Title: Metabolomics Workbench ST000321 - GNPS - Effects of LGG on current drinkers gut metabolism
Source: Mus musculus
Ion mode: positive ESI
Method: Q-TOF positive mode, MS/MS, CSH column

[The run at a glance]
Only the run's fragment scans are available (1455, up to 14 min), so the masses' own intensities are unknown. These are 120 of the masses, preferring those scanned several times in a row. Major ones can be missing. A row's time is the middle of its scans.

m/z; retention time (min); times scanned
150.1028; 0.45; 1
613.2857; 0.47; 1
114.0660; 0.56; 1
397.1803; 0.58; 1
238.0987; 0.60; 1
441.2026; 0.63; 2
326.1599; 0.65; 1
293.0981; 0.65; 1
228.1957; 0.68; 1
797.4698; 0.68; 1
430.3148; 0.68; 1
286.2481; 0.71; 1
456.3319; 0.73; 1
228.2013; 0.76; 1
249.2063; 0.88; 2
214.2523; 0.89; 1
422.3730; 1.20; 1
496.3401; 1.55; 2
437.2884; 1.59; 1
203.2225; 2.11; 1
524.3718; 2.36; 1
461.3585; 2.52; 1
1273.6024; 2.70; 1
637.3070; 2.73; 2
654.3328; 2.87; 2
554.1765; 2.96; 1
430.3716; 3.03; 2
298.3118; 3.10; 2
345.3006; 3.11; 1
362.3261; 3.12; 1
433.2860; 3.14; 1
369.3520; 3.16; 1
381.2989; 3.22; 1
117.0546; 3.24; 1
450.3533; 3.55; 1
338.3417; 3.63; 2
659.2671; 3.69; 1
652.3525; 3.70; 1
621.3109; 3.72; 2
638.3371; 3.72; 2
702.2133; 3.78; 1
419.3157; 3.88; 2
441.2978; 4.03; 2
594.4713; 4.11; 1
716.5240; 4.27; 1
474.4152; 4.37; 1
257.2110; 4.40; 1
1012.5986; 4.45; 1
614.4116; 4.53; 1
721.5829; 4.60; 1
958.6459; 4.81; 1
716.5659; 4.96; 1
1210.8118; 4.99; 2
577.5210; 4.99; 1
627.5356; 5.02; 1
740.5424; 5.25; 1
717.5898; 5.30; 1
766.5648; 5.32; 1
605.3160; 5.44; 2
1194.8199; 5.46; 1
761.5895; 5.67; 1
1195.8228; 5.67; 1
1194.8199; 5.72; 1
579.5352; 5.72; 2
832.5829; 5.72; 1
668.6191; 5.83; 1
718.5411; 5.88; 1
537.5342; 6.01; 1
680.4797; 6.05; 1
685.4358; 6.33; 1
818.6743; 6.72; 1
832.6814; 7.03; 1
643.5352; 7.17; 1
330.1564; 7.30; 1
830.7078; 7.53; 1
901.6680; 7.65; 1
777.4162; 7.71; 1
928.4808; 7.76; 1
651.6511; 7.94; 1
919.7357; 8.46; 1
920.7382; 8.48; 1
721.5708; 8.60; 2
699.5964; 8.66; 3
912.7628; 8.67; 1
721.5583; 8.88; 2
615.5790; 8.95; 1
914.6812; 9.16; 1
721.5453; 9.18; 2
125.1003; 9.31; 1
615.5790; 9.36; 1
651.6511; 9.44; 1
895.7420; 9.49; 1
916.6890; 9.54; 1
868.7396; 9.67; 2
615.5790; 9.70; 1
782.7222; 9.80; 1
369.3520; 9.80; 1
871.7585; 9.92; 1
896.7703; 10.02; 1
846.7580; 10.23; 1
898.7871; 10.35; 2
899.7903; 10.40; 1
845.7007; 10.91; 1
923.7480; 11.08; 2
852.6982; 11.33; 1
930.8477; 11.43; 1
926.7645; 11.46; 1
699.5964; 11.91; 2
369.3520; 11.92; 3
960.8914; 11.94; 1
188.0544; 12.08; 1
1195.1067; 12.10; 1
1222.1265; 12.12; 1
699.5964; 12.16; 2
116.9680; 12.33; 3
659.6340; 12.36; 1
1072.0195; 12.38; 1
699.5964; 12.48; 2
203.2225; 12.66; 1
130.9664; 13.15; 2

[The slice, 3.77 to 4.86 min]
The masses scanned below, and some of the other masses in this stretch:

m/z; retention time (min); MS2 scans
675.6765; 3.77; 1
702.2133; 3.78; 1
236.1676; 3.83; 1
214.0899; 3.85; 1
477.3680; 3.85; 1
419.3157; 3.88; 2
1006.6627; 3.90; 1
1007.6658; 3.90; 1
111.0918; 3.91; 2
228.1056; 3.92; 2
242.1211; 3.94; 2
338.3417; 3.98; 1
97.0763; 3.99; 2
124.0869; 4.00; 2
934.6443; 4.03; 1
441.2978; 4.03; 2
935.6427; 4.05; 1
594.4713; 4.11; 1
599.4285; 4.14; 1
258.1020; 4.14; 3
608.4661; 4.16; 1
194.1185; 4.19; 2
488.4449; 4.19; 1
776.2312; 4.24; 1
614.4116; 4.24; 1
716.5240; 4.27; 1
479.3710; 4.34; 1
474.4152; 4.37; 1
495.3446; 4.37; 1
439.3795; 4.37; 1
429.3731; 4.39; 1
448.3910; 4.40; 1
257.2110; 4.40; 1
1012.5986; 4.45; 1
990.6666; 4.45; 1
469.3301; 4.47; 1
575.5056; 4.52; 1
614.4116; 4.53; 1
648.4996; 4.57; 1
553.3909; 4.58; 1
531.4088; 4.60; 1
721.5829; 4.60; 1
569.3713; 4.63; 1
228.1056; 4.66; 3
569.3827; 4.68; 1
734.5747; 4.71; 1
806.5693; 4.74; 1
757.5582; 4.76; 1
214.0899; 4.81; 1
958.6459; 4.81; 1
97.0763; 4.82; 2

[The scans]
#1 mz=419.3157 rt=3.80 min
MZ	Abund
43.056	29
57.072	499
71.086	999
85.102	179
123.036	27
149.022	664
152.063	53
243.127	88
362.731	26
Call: [M+H]+ of C26H42O4; a weak lead is Diisononyl phthalate, CC(C)CCCCCCOC(=O)c1ccccc1C(=O)OCCCCCCC(C)C or something close to it. This scan alone may not settle the call.
Peak assignments: 149.022 C8H5O3+; 85.102 C6H13+; 71.086 C5H11+

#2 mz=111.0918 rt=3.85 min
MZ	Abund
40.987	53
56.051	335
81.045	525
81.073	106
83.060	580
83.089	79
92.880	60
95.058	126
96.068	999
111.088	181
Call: The ion is C6H11N2+.
Peak assignments: 83.060 C4H7N2+ (loss of C2H4); 81.045 C4H5N2+ (loss of C2H6)

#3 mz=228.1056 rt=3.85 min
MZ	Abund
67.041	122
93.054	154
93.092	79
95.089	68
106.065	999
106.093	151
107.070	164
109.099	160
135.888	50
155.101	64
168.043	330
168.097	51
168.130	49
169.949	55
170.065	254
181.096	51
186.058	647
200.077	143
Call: Tentative composition C11H18NO2S+. This spectrum alone may not be enough to confirm it.
Peak assignments: 186.058 C8H12NO2S+ (loss of C3H6); 106.065 C7H8N+

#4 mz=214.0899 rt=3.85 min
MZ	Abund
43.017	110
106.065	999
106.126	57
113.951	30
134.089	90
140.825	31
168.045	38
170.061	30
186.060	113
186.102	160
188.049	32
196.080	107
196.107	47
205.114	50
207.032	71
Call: By mass alone: 106.065 C7H8N+. Ranked ion formulas (unconfirmed): C10H16NO2S+ 0.13.

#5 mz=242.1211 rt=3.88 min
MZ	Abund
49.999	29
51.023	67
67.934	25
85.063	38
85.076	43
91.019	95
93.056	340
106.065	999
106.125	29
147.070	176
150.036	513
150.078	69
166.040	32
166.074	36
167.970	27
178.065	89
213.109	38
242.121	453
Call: Tentative composition C12H20NO2S+. This scan alone may not settle the call.
Peak assignments: 242.121 C12H20NO2S+ (precursor); 106.065 C7H8N+; 51.023 C4H3+

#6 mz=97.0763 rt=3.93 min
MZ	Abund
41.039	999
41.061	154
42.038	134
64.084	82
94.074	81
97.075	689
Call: Tentative composition C5H9N2+.
Peak assignments: 97.075 C5H9N2+ (precursor); 41.039 C3H5+ (loss of C2H4N2)

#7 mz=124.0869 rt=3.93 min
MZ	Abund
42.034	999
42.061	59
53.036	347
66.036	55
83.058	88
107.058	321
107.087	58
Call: [M+H]+ of C6H9N3; best candidate, uncertain: 3,3'-Iminobispropanenitrile, N#CCCNCCC#N. This scan alone may not settle the call.
Chance of each structure for C6H9N3 [M+H]+: 3,3'-Iminobispropanenitrile, N#CCCNCCC#N, p=58%; none of these, p=42%
Peak assignments: 42.034 C2H4N+ (loss of C4H6N2)

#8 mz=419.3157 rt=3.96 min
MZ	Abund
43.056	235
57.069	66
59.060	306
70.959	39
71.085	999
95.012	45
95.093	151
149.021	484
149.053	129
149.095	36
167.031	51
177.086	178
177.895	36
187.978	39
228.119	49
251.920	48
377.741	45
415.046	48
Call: The ion is C26H43O4+. This scan alone may not settle the call. Some main peaks are unassigned, so the spectrum may be mixed.

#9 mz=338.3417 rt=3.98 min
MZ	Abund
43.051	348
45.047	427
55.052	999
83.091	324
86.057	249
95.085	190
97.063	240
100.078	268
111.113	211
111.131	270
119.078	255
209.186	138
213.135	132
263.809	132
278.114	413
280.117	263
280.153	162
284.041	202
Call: Tentative composition C22H44NO+. This scan alone may not settle the call. Some main peaks are unassigned, so the spectrum may be mixed.

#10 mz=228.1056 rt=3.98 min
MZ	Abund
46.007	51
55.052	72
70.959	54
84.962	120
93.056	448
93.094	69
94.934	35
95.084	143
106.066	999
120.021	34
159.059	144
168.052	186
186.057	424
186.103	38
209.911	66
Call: Tentative composition C11H18NO2S+. This spectrum alone may not be enough to confirm it.

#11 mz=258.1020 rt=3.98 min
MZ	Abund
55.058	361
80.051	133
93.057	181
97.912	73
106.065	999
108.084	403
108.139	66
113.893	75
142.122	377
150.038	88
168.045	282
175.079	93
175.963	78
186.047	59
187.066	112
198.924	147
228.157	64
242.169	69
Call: Not annotated.

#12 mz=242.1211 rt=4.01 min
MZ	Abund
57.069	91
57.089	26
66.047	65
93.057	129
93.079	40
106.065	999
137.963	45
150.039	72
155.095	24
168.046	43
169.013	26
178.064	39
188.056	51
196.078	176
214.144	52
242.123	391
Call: C12H20NO2S+; most likely C12H19NO2S as [M+H]+. No structure assigned. This scan alone may not settle the call.
Peak assignments: 196.078 C10H14NOS+ (loss of C2H6O); 106.065 C7H8N+; 93.057 C6H7N+•; 57.069 C4H9+

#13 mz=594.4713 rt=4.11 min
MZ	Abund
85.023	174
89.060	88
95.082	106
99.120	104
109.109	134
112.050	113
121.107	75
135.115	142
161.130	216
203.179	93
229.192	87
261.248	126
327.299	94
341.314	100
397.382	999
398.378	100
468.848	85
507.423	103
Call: Tentative composition C35H64NO6+. This scan alone may not settle the call.

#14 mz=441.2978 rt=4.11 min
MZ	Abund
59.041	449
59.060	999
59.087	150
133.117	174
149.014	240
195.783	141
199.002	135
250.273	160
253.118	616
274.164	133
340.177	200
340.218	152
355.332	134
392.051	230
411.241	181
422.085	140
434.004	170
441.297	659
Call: Tentative composition C26H42NaO4+. Another ion of the same compound would help confirm this. Some main peaks are unassigned, so the spectrum may be mixed.

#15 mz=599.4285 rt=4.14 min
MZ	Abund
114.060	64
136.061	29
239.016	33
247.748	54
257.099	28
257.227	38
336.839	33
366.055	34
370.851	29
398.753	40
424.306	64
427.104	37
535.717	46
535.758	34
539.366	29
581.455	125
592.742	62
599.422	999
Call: Tentative composition C35H60NaO6+. Another ion of the same compound would help confirm this.

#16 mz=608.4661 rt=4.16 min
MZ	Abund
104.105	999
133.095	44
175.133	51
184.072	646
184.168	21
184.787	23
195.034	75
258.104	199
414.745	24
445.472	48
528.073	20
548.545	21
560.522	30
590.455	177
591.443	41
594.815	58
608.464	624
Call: LPC 24:0, C32H66NO7P, [M+H]+; lysophosphatidylcholine by its class-specific fragments.
Peak assignments: 608.464 C32H67NO7P+ (precursor); 184.072 C5H15NO4P+; 175.133 C9H19O3+

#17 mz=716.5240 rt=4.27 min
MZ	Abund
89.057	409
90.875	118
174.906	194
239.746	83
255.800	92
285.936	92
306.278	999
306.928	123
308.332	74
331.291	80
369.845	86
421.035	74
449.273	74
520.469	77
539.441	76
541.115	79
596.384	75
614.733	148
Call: Tentative composition C39H75NO8P+. Likely class: Glycerophospholipids.
Chance of each structure for C39H74NO8P [M+H]+: LNAPE 16:0/N-18:2, CCCCCC=CCC=CCCCCCCCC(=O)NCCOP(=O)(O)OCC(O)COC(=O)CCCCCCCCCCCCCCC, p=14%; CCCCCC=CCC=CCCCCCCCC(=O)NCCOP(=O)(O)OCC(COCCCCCCCCCCCCCC)OC(C)=O, p=8%; CCCCCC=CCC=CCCCCCCCC(=O)NCCOP(=O)(O)OCC(COCCCCCCCCCCC(C)C)OC(=O)CC, p=6%; none of these, p=72%
Peak assignments: 539.441 C29H64O6P+; 520.469 C33H62NO3+; 306.278 C20H36NO+

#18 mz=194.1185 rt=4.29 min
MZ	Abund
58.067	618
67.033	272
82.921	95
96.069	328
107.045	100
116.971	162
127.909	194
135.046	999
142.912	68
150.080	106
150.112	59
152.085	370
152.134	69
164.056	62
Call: The ion is C11H16NO2+. This scan alone may not settle the call. Some main peaks are unassigned, so the spectrum may be mixed.

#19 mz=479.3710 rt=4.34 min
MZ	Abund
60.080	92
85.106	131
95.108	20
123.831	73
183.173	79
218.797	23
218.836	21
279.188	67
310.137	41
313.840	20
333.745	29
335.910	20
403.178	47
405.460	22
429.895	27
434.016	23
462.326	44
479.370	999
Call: The ion is C27H52NaO5+. Another ion of the same compound would help confirm this.

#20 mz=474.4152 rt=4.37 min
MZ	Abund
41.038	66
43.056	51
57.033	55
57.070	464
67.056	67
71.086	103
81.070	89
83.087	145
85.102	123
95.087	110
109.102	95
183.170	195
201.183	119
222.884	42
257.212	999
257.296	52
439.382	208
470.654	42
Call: By mass alone: 81.070 C6H9+, 57.033 C3H5O+, 41.038 C3H5+.

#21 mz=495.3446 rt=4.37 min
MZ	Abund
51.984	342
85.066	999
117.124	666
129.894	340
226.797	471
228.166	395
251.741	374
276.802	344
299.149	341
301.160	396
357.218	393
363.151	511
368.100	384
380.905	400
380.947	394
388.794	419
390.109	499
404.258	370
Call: Tentative composition C27H52KO5+. Another ion of the same compound would help confirm this. Some main peaks are unassigned, so the spectrum may be mixed.

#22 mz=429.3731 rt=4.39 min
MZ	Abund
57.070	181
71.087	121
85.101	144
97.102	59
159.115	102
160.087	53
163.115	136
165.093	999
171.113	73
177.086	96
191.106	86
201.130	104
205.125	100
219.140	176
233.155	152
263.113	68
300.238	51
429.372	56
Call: The ion is C29H49O2+. Some main peaks are unassigned, so the spectrum may be mixed.

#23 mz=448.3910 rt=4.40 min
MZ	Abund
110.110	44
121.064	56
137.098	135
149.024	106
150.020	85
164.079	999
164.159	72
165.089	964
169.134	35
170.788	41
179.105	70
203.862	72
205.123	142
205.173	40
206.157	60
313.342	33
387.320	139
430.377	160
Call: Precursor loses H2O to 430.377. By mass alone: 121.064 C8H9O+.

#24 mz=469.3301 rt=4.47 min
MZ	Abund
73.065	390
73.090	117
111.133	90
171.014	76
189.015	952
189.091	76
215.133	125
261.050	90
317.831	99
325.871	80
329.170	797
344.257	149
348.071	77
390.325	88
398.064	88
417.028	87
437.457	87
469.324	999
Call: By mass alone: 73.065 C4H9O+. Ranked ion formulas (unconfirmed): C23H50O7P+ 0.22.

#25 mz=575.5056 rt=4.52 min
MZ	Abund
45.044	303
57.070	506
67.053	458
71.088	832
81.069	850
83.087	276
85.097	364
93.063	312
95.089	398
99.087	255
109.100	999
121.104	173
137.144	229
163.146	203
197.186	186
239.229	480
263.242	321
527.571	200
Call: By mass alone: 57.070 C4H9+.

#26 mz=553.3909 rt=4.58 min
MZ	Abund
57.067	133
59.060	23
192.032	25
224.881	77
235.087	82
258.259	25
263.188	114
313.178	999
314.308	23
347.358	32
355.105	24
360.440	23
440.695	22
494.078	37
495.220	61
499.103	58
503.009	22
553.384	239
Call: Tentative composition C30H58NaO5S+. Another ion of the same compound would help confirm this.

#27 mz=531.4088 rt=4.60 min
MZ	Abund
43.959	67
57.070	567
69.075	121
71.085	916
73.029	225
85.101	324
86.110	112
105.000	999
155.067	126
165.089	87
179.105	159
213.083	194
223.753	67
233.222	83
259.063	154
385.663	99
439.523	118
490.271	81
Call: Tentative composition C30H59O5S+.
Chance of each structure for C30H58O5S [M+H]+: Didodecyl 3,3'-sulphinylbispropionate, CCCCCCCCCCCCOC(=O)CC[S+]([O-])CCC(=O)OCCCCCCCCCCCC, p=28%; CCCCCCCCCCCCOC(=O)CCSCCC(=O)OCCCCCCCCCCCCO (in silico), p=3%; none of these, p=69%
Peak assignments: 179.105 C11H15O2+; 165.089 C10H13O2+; 105.000 C3H5O2S+; 85.101 C6H13+; 73.029 C3H5O2+; 71.085 C5H11+; 57.070 C4H9+

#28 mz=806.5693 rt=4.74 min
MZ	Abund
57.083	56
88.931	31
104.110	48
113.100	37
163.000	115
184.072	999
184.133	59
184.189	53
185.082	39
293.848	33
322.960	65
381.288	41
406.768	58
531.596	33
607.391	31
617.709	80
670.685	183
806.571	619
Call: Lipid: PC 38:6 (C46H80NO8P, [M+H]+).
Peak assignments: 806.571 C46H81NO8P+ (precursor); 184.133 C10H18NO2+; 184.072 C5H15NO4P+; 163.000 CH8O7P+

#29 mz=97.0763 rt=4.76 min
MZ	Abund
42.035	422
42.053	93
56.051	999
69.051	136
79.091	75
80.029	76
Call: The ion is C5H9N2+. This scan alone may not settle the call. Some main peaks are unassigned, so the spectrum may be mixed.

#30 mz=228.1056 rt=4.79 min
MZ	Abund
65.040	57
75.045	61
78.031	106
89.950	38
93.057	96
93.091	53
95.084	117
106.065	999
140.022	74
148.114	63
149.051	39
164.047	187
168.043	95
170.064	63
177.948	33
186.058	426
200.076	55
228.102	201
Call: Tentative composition C11H18NO2S+. This spectrum alone may not be enough to confirm it.
Peak assignments: 228.102 C11H18NO2S+ (precursor); 186.058 C8H12NO2S+ (loss of C3H6); 106.065 C7H8N+; 95.084 C7H11+

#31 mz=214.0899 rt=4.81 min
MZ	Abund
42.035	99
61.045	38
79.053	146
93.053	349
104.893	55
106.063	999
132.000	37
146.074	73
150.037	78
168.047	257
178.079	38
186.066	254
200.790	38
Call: Tentative composition C10H16NO2S+. This spectrum alone may not be enough to confirm it. Some main peaks are unassigned, so the spectrum may be mixed.

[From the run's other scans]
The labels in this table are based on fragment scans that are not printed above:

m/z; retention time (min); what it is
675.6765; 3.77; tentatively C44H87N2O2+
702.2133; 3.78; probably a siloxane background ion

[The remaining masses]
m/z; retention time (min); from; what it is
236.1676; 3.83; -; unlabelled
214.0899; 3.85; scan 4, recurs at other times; unlabelled (perhaps background, or a peak's tail)
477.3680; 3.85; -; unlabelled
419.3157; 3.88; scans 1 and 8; tentatively Diisononyl phthalate or an isomer, C26H42O4 [M+H]+, usually a lab contaminant
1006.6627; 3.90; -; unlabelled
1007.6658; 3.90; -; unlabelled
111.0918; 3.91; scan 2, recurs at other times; C6H11N2+ (perhaps background, or a peak's tail)
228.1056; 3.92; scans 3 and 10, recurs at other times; tentatively C11H18NO2S+ (perhaps background, or a peak's tail)
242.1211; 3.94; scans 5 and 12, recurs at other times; probably C12H19NO2S [M+H]+ (perhaps background, or a peak's tail)
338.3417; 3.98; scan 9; tentatively C22H44NO+ (the spectrum may be mixed)
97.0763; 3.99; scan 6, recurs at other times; tentatively C5H9N2+ (perhaps background, or a peak's tail)
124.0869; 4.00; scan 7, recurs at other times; tentatively 3,3'-Iminobispropanenitrile, C6H9N3 [M+H]+ (perhaps background, or a peak's tail)
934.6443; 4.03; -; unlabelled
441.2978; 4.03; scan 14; tentatively C26H42NaO4+ (the spectrum may be mixed)
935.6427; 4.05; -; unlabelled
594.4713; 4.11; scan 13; tentatively C35H64NO6+
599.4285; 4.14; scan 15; tentatively C35H60NaO6+
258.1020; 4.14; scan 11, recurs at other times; unlabelled (perhaps background, or a peak's tail)
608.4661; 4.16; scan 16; LPC 24:0, C32H66NO7P [M+H]+
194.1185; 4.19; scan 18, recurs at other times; probably C11H16NO2+ (the spectrum may be mixed) (perhaps background, or a peak's tail)
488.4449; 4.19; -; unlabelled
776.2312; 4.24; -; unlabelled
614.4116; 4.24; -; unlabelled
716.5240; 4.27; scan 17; tentatively C39H75NO8P+
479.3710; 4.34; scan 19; probably C27H52NaO5+
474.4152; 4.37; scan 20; unlabelled
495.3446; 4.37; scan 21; tentatively C27H52KO5+ (the spectrum may be mixed)
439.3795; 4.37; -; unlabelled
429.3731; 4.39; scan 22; probably C29H49O2+ (the spectrum may be mixed)
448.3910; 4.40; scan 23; unlabelled
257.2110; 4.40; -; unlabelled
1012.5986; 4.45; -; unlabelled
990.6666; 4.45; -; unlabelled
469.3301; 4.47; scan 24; unlabelled
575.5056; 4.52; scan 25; unlabelled
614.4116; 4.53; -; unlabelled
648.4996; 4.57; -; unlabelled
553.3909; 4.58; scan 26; tentatively C30H58NaO5S+
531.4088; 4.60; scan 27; tentatively C30H59O5S+
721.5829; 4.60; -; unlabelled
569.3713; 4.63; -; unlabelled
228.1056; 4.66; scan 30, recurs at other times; tentatively C11H18NO2S+ (perhaps background, or a peak's tail)
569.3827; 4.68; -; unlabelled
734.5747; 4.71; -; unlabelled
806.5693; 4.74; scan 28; PC 38:6, C46H80NO8P [M+H]+
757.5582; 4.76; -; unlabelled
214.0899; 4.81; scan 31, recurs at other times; tentatively C10H16NO2S+ (the spectrum may be mixed) (perhaps background, or a peak's tail)
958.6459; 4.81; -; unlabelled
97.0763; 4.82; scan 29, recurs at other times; probably C5H9N2+ (the spectrum may be mixed) (perhaps background, or a peak's tail)